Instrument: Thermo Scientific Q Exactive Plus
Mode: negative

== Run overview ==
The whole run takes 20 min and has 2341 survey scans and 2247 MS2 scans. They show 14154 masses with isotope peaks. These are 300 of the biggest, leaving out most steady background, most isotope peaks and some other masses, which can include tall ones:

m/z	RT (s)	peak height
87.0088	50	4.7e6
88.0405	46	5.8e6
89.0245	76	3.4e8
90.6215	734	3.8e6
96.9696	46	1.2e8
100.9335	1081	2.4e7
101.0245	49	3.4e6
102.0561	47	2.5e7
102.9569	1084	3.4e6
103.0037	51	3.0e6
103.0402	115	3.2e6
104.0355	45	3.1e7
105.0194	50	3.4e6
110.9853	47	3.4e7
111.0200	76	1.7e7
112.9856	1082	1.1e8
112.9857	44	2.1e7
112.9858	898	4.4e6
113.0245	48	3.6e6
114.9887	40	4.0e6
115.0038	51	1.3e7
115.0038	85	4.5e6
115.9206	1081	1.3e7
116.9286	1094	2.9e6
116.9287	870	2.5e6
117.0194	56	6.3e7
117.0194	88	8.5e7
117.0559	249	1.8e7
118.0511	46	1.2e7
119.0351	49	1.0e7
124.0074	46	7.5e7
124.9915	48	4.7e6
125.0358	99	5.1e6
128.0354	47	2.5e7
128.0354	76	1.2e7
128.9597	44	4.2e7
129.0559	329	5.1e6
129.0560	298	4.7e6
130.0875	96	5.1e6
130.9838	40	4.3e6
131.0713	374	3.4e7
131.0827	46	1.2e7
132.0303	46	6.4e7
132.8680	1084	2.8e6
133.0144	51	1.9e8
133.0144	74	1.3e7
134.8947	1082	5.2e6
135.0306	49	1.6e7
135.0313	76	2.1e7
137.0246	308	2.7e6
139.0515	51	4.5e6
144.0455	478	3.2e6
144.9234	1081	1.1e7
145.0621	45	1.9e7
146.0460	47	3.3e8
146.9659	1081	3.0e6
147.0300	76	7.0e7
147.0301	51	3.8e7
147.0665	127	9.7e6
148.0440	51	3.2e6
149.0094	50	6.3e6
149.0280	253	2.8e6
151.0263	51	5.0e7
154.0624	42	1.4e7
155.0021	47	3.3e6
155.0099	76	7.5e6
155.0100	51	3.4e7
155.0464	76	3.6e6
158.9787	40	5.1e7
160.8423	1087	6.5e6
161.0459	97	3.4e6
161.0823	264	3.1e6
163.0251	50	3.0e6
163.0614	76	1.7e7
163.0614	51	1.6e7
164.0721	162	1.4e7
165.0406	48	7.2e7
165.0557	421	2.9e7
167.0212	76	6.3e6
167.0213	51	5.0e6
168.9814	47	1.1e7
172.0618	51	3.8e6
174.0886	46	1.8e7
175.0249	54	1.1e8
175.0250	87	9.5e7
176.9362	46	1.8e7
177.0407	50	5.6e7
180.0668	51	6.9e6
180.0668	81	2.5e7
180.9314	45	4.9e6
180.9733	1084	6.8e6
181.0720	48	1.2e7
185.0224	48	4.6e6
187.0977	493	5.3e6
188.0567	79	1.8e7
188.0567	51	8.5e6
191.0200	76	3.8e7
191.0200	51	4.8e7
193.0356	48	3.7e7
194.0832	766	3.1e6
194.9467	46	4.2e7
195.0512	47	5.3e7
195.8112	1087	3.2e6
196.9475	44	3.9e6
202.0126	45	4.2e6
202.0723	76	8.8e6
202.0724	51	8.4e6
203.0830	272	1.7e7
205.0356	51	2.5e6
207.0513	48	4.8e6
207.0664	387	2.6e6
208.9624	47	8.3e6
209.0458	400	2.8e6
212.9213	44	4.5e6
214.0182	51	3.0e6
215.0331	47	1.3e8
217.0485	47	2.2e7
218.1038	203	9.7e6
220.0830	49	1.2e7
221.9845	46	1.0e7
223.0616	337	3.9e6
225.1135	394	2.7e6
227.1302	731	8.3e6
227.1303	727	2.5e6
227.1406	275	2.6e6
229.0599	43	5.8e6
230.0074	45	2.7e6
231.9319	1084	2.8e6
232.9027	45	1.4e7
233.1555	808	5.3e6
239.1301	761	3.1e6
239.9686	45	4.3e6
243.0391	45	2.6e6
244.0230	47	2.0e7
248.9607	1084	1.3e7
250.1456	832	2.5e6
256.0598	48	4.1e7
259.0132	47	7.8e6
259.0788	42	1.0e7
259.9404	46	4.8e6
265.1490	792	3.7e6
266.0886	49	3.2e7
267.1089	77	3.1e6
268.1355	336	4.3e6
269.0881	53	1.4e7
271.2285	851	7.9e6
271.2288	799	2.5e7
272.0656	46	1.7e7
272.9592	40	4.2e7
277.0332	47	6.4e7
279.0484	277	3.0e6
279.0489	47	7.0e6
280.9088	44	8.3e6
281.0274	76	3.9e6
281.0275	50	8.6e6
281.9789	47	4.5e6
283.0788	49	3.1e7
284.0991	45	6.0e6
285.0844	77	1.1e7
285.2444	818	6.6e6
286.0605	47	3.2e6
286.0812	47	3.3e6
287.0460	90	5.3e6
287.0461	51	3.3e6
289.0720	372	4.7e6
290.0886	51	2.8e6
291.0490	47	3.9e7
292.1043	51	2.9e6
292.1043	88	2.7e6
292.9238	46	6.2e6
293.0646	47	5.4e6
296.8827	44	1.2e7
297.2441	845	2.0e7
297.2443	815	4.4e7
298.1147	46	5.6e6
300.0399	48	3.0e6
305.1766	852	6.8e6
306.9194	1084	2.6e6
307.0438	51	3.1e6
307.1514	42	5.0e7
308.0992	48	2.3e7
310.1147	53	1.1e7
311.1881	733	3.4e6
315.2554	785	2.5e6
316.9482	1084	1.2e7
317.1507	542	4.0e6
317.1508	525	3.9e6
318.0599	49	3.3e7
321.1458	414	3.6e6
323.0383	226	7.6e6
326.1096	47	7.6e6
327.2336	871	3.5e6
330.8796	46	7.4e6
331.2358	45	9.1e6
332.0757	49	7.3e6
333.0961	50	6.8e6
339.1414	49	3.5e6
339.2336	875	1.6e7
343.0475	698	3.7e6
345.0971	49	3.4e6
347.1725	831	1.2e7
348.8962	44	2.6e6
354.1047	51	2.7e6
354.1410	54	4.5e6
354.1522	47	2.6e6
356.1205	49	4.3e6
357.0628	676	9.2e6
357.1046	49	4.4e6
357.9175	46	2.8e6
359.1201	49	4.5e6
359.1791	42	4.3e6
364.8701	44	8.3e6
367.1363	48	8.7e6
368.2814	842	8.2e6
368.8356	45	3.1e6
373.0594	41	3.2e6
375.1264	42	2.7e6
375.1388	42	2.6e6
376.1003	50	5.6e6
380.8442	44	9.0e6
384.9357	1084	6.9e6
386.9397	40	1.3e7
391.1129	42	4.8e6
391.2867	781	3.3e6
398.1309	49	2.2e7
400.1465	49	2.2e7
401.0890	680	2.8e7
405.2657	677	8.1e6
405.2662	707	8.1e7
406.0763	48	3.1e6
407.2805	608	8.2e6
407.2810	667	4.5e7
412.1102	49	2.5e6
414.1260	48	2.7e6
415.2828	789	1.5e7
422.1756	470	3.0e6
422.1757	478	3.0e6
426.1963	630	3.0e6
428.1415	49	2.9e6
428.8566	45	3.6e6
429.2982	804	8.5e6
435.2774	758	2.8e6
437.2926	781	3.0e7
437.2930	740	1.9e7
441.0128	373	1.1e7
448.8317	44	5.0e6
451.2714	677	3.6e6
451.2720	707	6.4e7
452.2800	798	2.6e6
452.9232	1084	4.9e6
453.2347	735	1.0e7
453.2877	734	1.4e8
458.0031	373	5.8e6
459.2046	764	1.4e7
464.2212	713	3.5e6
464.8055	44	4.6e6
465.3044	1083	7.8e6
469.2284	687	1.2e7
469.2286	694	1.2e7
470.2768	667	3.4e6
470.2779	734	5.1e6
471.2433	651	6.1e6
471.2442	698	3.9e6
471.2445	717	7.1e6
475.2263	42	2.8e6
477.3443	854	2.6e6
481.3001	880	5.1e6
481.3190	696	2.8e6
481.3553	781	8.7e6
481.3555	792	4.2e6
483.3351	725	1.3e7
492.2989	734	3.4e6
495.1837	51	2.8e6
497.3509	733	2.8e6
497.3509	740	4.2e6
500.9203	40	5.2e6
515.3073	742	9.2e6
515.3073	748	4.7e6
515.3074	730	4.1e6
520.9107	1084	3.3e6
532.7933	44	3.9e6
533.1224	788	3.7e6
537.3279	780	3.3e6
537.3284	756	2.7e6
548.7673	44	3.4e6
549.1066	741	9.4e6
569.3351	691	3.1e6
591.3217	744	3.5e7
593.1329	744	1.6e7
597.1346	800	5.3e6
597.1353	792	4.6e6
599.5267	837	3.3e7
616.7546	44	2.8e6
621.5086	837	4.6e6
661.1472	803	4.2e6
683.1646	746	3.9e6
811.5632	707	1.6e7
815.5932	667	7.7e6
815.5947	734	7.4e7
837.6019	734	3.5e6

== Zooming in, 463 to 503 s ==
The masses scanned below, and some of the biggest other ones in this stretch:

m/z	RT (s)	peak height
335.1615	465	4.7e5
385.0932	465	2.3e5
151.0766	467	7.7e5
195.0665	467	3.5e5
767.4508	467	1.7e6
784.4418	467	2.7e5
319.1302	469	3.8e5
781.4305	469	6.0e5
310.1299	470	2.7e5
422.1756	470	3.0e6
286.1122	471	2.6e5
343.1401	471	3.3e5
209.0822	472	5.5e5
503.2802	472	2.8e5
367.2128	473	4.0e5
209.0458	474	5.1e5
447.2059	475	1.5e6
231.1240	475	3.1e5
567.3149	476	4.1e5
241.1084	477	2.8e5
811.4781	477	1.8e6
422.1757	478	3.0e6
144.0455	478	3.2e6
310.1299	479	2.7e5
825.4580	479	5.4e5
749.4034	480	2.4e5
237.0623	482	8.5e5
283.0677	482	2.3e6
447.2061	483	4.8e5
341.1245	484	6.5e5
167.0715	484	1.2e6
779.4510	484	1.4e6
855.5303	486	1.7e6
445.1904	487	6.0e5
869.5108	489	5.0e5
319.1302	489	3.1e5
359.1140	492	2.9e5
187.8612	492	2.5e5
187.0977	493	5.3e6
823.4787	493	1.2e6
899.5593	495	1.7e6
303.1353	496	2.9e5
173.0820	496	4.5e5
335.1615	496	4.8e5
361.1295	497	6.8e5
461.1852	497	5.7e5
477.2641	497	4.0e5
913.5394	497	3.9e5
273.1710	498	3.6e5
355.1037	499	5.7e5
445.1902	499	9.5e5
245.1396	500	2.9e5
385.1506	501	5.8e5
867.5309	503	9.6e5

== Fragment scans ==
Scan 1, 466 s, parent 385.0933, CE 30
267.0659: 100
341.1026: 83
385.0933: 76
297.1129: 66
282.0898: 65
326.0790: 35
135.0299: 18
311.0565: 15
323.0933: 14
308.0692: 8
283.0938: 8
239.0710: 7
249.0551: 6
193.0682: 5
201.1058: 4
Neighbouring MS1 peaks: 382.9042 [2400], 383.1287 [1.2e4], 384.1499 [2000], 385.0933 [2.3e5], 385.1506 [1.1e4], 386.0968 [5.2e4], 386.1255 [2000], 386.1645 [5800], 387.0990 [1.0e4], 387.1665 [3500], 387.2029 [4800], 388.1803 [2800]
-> Peaks explained: 341.1026 C19H17O6-, 267.0659 C16H11O4-. Composition C20H17O8-; not identified further. Confidence 0.99.

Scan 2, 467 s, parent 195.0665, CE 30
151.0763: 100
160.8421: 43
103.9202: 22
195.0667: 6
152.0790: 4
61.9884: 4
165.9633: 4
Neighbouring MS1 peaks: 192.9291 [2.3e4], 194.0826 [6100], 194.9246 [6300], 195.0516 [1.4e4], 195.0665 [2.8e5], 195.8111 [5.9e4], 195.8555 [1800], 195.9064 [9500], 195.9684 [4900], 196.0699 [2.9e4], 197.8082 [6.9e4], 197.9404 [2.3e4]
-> Ion C10H11O4-, likely [M-H]- of C10H12O4; structure open. Confidence 0.97.

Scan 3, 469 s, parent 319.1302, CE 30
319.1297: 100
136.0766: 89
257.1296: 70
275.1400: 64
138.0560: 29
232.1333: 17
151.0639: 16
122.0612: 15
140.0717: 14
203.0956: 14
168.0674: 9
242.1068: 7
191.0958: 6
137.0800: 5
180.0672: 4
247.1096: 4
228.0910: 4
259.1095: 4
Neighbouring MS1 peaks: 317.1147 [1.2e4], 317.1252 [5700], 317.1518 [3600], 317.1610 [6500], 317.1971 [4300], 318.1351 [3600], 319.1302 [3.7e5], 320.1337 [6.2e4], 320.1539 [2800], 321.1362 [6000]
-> Ion C16H19N2O5-, likely [M-H]- of C16H20N2O5; structure open. Confidence 0.98.

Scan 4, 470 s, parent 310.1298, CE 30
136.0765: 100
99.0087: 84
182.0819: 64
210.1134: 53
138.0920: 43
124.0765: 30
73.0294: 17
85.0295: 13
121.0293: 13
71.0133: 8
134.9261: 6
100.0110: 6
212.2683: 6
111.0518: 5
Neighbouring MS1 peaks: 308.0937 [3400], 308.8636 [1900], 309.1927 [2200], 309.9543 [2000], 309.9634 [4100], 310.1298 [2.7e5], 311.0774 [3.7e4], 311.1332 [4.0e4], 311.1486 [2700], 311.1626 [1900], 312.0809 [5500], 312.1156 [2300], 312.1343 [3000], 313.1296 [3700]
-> Ion C15H20NO6-, likely [M-H]- of C15H21NO6; structure open. Confidence 0.87.

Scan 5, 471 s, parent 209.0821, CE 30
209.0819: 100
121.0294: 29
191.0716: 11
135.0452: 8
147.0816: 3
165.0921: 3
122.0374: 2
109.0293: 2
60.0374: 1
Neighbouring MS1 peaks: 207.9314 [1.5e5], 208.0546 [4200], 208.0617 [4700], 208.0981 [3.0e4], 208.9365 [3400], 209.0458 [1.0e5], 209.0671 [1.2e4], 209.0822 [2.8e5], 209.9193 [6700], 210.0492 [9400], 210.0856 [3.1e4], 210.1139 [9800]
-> Peaks explained: 191.0716 C11H11O3-, 165.0921 C10H13O2-, 147.0816 C10H11O-, 135.0452 C8H7O2-, 121.0294 C7H5O2-, 109.0293 C6H5O2-. Composition C11H13O4-; not identified further. Confidence 1.00.

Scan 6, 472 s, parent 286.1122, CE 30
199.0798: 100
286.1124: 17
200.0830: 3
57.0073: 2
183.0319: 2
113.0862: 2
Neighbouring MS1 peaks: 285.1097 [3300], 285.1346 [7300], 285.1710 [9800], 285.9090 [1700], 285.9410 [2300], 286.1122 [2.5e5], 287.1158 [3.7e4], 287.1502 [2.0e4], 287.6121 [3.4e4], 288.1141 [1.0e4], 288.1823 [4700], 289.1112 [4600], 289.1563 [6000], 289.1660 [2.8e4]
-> Ion C13H20NO4S-, likely [M-H]- of C13H21NO4S; structure open. Confidence 0.79. Class: Carboxylic acids and derivatives.

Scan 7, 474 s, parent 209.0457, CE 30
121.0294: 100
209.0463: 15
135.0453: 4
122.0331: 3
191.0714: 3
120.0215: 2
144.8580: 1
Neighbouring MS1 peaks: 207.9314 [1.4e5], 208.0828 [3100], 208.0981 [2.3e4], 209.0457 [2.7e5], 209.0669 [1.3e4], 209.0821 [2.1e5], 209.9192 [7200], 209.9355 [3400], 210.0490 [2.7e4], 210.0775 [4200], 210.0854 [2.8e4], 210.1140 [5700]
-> Ion C10H9O5-, likely [M-H]- of C10H10O5; structure open. Confidence 0.77.

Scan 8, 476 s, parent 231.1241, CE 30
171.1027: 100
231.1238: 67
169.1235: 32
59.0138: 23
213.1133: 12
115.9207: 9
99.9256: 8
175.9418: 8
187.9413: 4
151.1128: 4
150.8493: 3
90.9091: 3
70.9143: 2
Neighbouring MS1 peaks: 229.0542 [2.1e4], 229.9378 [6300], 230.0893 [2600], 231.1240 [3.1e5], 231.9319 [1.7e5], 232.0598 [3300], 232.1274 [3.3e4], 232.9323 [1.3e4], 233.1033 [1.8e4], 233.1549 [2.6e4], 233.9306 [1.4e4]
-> Fragment formulas: 213.1133 C11H17O4-, 171.1027 C9H15O3-, 169.1235 C10H17O2-, 59.0138 C2H3O2-. Composition C11H19O5-; not identified further. Confidence 1.00. Class: Hydroxy acids and derivatives.

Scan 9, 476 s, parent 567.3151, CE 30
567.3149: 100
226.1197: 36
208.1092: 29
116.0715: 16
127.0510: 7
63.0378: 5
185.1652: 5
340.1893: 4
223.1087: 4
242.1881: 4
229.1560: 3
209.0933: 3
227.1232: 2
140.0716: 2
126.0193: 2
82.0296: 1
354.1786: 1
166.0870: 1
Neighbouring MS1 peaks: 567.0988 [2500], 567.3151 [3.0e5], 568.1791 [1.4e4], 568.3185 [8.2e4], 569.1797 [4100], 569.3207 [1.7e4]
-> Ion C26H43N6O8-, likely [M-H]- of C26H44N6O8; structure open. Confidence 0.98. Class: Polypeptides.

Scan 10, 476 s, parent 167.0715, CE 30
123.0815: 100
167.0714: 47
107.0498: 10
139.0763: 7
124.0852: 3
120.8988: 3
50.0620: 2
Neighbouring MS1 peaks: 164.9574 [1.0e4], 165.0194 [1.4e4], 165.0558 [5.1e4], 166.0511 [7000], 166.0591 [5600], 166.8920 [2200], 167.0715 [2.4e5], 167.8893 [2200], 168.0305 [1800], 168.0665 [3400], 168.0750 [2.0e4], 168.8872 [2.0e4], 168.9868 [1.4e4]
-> Fragment formulas: 139.0763 C8H11O2-, 123.0815 C8H11O-, 107.0498 C7H7O-. Ion C9H11O3-, likely [M-H]- of C9H12O3; structure open. Confidence 0.99.

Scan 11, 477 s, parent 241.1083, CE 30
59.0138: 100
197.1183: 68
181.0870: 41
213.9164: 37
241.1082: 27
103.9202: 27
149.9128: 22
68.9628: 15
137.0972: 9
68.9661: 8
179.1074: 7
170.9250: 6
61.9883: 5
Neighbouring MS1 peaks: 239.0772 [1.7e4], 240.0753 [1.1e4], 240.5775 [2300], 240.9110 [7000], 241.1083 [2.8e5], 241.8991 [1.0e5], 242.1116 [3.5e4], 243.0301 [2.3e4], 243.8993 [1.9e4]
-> Fragment formulas: 197.1183 C11H17O3-, 181.0870 C10H13O3-, 137.0972 C9H13O-, 59.0138 C2H3O2-. Composition C12H17O5-; not identified further. Confidence 1.00.

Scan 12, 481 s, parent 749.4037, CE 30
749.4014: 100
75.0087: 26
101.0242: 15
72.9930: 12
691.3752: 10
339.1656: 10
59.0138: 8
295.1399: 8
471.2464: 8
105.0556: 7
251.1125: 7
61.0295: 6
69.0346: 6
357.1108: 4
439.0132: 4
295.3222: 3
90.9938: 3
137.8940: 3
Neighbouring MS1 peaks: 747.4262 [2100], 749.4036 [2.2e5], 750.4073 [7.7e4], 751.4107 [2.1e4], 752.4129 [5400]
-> Ranked ion formulas (unconfirmed): C34H63N4O10P2- 0.34. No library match.

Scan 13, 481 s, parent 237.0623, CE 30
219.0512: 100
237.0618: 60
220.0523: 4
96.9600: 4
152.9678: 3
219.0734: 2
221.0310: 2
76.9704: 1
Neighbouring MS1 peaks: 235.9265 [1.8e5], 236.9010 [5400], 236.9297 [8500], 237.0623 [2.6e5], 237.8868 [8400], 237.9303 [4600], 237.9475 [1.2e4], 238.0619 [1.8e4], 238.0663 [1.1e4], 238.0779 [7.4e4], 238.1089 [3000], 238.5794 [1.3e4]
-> Precursor ion composition C8H13O8-; no structure assigned.

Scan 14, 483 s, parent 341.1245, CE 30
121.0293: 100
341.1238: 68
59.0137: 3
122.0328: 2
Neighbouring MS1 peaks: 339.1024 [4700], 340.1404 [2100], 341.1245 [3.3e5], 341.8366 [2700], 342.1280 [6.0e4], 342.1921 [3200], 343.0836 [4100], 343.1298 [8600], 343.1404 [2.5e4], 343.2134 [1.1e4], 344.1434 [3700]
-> Ion C16H21O8-, likely [M-H]- of C16H22O8; structure open. Confidence 0.99. Class: Benzene and substituted derivatives.
Ranked candidates for C16H22O8 [M-H]-:
  O=C(O)c1ccc(C(=O)OCCOCCOCCOCCO)cc1 (in silico) (15%)
  bis[2-(2-hydroxyethoxy)ethyl] benzene-1,4-dicarboxylate, O=C(OCCOCCO)c1ccc(C(=O)OCCOCCO)cc1 (5%)
  O=C(O)c1cccc(C(=O)OCCOCCOCCOCCO)c1 (in silico) (3%)
  none of these (77%)

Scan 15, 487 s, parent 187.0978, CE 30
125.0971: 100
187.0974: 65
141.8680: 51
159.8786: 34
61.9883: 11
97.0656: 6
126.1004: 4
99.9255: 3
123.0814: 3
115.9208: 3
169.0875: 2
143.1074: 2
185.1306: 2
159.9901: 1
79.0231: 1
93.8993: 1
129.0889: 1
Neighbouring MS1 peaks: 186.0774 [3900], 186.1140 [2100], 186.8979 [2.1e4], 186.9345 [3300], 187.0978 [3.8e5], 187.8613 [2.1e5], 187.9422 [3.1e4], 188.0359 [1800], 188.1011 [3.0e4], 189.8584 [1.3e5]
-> Composition C9H15O4-; not identified further. Confidence 0.92.

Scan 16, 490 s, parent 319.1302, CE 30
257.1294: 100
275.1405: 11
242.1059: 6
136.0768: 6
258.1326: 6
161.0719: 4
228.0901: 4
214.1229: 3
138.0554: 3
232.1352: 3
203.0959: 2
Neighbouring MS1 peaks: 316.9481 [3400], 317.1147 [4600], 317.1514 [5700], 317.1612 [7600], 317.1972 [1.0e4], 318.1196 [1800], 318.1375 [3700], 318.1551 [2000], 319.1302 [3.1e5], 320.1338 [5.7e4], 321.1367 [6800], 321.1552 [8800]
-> Ion C16H19N2O5-, likely [M-H]- of C16H20N2O5; structure open. Confidence 0.72.

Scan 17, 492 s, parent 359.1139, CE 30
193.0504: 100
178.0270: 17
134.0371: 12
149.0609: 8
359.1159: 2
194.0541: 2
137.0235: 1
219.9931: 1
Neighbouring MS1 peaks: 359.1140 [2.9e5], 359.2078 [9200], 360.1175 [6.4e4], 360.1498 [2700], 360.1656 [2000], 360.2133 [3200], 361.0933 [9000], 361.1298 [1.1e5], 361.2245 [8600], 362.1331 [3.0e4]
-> Peaks explained: 193.0504 C10H9O4-, 149.0609 C9H9O2-. Ion C19H19O7-, likely [M-H]- of C19H20O7; structure open. Confidence 0.93.

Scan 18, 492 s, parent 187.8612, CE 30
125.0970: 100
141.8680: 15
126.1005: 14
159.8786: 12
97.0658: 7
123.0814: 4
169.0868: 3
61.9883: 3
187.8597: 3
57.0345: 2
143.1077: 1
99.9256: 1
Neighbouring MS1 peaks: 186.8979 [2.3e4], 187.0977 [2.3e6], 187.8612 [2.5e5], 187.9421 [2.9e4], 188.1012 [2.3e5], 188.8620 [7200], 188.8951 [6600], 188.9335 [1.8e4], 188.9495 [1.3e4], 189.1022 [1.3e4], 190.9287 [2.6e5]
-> Reads as inorganic or metal-containing ion. This scan alone may not settle the call. Confidence 0.78. The spectrum may be mixed.

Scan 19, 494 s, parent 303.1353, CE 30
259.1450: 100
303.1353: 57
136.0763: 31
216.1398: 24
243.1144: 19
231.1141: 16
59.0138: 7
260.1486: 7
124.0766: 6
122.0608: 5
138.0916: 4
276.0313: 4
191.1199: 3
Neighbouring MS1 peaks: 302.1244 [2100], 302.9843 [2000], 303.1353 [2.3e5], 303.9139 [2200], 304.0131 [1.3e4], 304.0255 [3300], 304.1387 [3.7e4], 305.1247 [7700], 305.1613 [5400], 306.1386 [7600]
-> Composition C16H19N2O4-; not identified further. Confidence 0.99.

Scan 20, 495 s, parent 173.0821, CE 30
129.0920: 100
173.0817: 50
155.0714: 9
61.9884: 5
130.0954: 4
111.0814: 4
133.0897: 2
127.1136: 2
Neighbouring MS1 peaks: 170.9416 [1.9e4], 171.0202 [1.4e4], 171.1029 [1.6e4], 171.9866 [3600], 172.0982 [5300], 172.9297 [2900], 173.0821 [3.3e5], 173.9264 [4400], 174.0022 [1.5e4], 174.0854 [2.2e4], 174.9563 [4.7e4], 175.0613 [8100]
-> Ion C8H13O4-, likely [M-H]- of C8H14O4; structure open. Confidence 0.99.
Ranked candidates for C8H14O4 [M-H]-:
  2-Propylglutaric acid, CCCC(CCC(=O)O)C(=O)O (14%)
  none of these (86%)

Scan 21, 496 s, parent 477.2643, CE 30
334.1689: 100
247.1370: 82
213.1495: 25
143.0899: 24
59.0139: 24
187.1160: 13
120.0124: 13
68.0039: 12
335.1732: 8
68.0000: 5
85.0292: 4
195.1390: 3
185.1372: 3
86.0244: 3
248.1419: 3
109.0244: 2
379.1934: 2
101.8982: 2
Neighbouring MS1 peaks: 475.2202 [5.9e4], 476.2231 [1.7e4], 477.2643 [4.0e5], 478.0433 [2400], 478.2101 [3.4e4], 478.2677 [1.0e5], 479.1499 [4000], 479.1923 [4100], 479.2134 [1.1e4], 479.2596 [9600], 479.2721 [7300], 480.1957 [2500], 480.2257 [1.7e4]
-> Tentative composition C21H38N3O9-. What was isolated is the M+1 isotope of that ion.

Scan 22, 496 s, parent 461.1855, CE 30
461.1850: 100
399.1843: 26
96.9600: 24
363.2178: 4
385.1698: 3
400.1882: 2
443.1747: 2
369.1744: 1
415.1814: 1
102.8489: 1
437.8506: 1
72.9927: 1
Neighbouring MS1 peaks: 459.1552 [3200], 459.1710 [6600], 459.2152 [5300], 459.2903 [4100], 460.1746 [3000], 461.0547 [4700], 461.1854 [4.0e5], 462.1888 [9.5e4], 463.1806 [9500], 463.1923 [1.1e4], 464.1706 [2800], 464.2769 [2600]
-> Assigned ions: 399.1843 C20H31O6S-, 363.2178 C21H31O5-, 96.9600 HO4S-. Ion C21H33O9S-, likely [M-H]- of C21H34O9S; structure open. Confidence 0.94. Class: Steroids and steroid derivatives.

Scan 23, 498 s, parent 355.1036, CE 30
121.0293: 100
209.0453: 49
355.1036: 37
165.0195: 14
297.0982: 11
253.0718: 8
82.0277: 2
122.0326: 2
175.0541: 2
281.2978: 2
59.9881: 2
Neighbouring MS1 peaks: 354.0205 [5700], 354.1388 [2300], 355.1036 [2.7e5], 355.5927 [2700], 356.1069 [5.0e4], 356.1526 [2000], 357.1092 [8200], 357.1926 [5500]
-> Ion C16H19O9-, likely [M-H]- of C16H20O9; structure open. Confidence 0.93. Class: Benzene and substituted derivatives.
Ranked candidates for C16H20O9 [M-H]-:
  O=C(O)COCCOCCOC(=O)c1ccc(C(=O)OCCO)cc1 (in silico) (14%)
  none of these (86%)

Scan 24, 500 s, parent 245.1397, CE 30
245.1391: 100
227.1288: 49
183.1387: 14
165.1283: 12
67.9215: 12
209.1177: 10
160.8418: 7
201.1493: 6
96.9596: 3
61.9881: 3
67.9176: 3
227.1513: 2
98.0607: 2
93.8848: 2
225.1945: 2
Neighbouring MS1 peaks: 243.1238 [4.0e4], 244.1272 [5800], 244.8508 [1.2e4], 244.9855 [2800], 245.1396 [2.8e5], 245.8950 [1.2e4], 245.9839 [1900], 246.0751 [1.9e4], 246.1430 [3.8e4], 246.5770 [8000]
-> Ion C12H21O5-, likely [M-H]- of C12H22O5; structure open. Confidence 0.96.
Ranked candidates for C12H22O5 [M-H]-:
  5-hydroxydodecanedioic acid, O=C(O)CCCCCCC(O)CCCC(=O)O (20%)
  6-hydroxydodecanedioic acid, O=C(O)CCCCCC(O)CCCCC(=O)O (16%)
  4-hydroxydodecanedioic acid, O=C(O)CCCCCCCC(O)CCC(=O)O (in silico) (6%)
  none of these (58%)

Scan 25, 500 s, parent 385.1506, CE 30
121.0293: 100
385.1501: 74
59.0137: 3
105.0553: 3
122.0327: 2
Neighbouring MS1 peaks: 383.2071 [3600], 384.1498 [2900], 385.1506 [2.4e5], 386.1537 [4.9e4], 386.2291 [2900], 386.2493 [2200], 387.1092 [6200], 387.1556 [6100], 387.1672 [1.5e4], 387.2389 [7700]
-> Ion C18H25O9-, likely [M-H]- of C18H26O9; structure open. Confidence 0.96. Class: Benzene and substituted derivatives.
Ranked candidates for C18H26O9 [M-H]-:
  O=C(O)c1ccc(C(=O)OCCOCCOCCOCCOCCO)cc1 (in silico) (11%)
  O=C(O)c1ccccc1C(=O)OCCOCCOCCOCCOCCO (in silico) (7%)
  O=C(OCCOCCO)c1ccccc1C(=O)OCCOCCOCCO (3%)
  none of these (79%)

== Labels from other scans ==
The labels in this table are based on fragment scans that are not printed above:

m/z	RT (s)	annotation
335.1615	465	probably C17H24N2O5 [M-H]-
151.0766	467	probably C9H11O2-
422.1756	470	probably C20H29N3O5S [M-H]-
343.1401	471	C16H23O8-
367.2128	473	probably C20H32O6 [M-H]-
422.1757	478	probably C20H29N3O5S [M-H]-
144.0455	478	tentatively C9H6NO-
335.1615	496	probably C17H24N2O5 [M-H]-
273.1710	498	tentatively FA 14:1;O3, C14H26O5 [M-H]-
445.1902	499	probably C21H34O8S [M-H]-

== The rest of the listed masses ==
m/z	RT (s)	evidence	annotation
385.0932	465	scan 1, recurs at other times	C20H17O8- (perhaps background, or a peak's tail)
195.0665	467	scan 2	probably C10H12O4 [M-H]-
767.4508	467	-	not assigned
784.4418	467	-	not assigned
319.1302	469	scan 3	probably C16H20N2O5 [M-H]-
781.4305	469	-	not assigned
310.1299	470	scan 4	probably C15H21NO6 [M-H]-
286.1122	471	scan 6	probably C13H21NO4S [M-H]-
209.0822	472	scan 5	C11H13O4-
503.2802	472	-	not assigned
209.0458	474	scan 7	probably C10H10O5 [M-H]-
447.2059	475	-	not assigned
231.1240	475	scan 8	C11H19O5-
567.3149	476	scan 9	probably C26H44N6O8 [M-H]-
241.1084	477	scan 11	C12H17O5-
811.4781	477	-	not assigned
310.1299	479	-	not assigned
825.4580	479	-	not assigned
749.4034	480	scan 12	not assigned
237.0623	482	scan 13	C8H13O8-
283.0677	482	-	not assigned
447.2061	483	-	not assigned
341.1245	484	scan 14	probably C16H22O8 [M-H]-
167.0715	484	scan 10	probably C9H12O3 [M-H]-
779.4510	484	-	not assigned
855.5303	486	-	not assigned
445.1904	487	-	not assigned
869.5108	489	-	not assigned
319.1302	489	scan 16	probably C16H20N2O5 [M-H]-
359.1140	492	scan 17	probably C19H20O7 [M-H]-
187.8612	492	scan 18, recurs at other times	probably an inorganic or metal-containing ion (perhaps background, or a peak's tail)
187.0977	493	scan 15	C9H15O4-
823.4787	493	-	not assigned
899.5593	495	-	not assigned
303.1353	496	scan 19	C16H19N2O4-
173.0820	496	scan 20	probably C8H14O4 [M-H]-
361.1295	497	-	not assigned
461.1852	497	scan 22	probably C21H34O9S [M-H]-
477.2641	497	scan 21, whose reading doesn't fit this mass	not assigned
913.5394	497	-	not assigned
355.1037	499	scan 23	probably C16H20O9 [M-H]-
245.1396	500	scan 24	probably C12H22O5 [M-H]-
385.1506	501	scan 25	probably C18H26O9 [M-H]-
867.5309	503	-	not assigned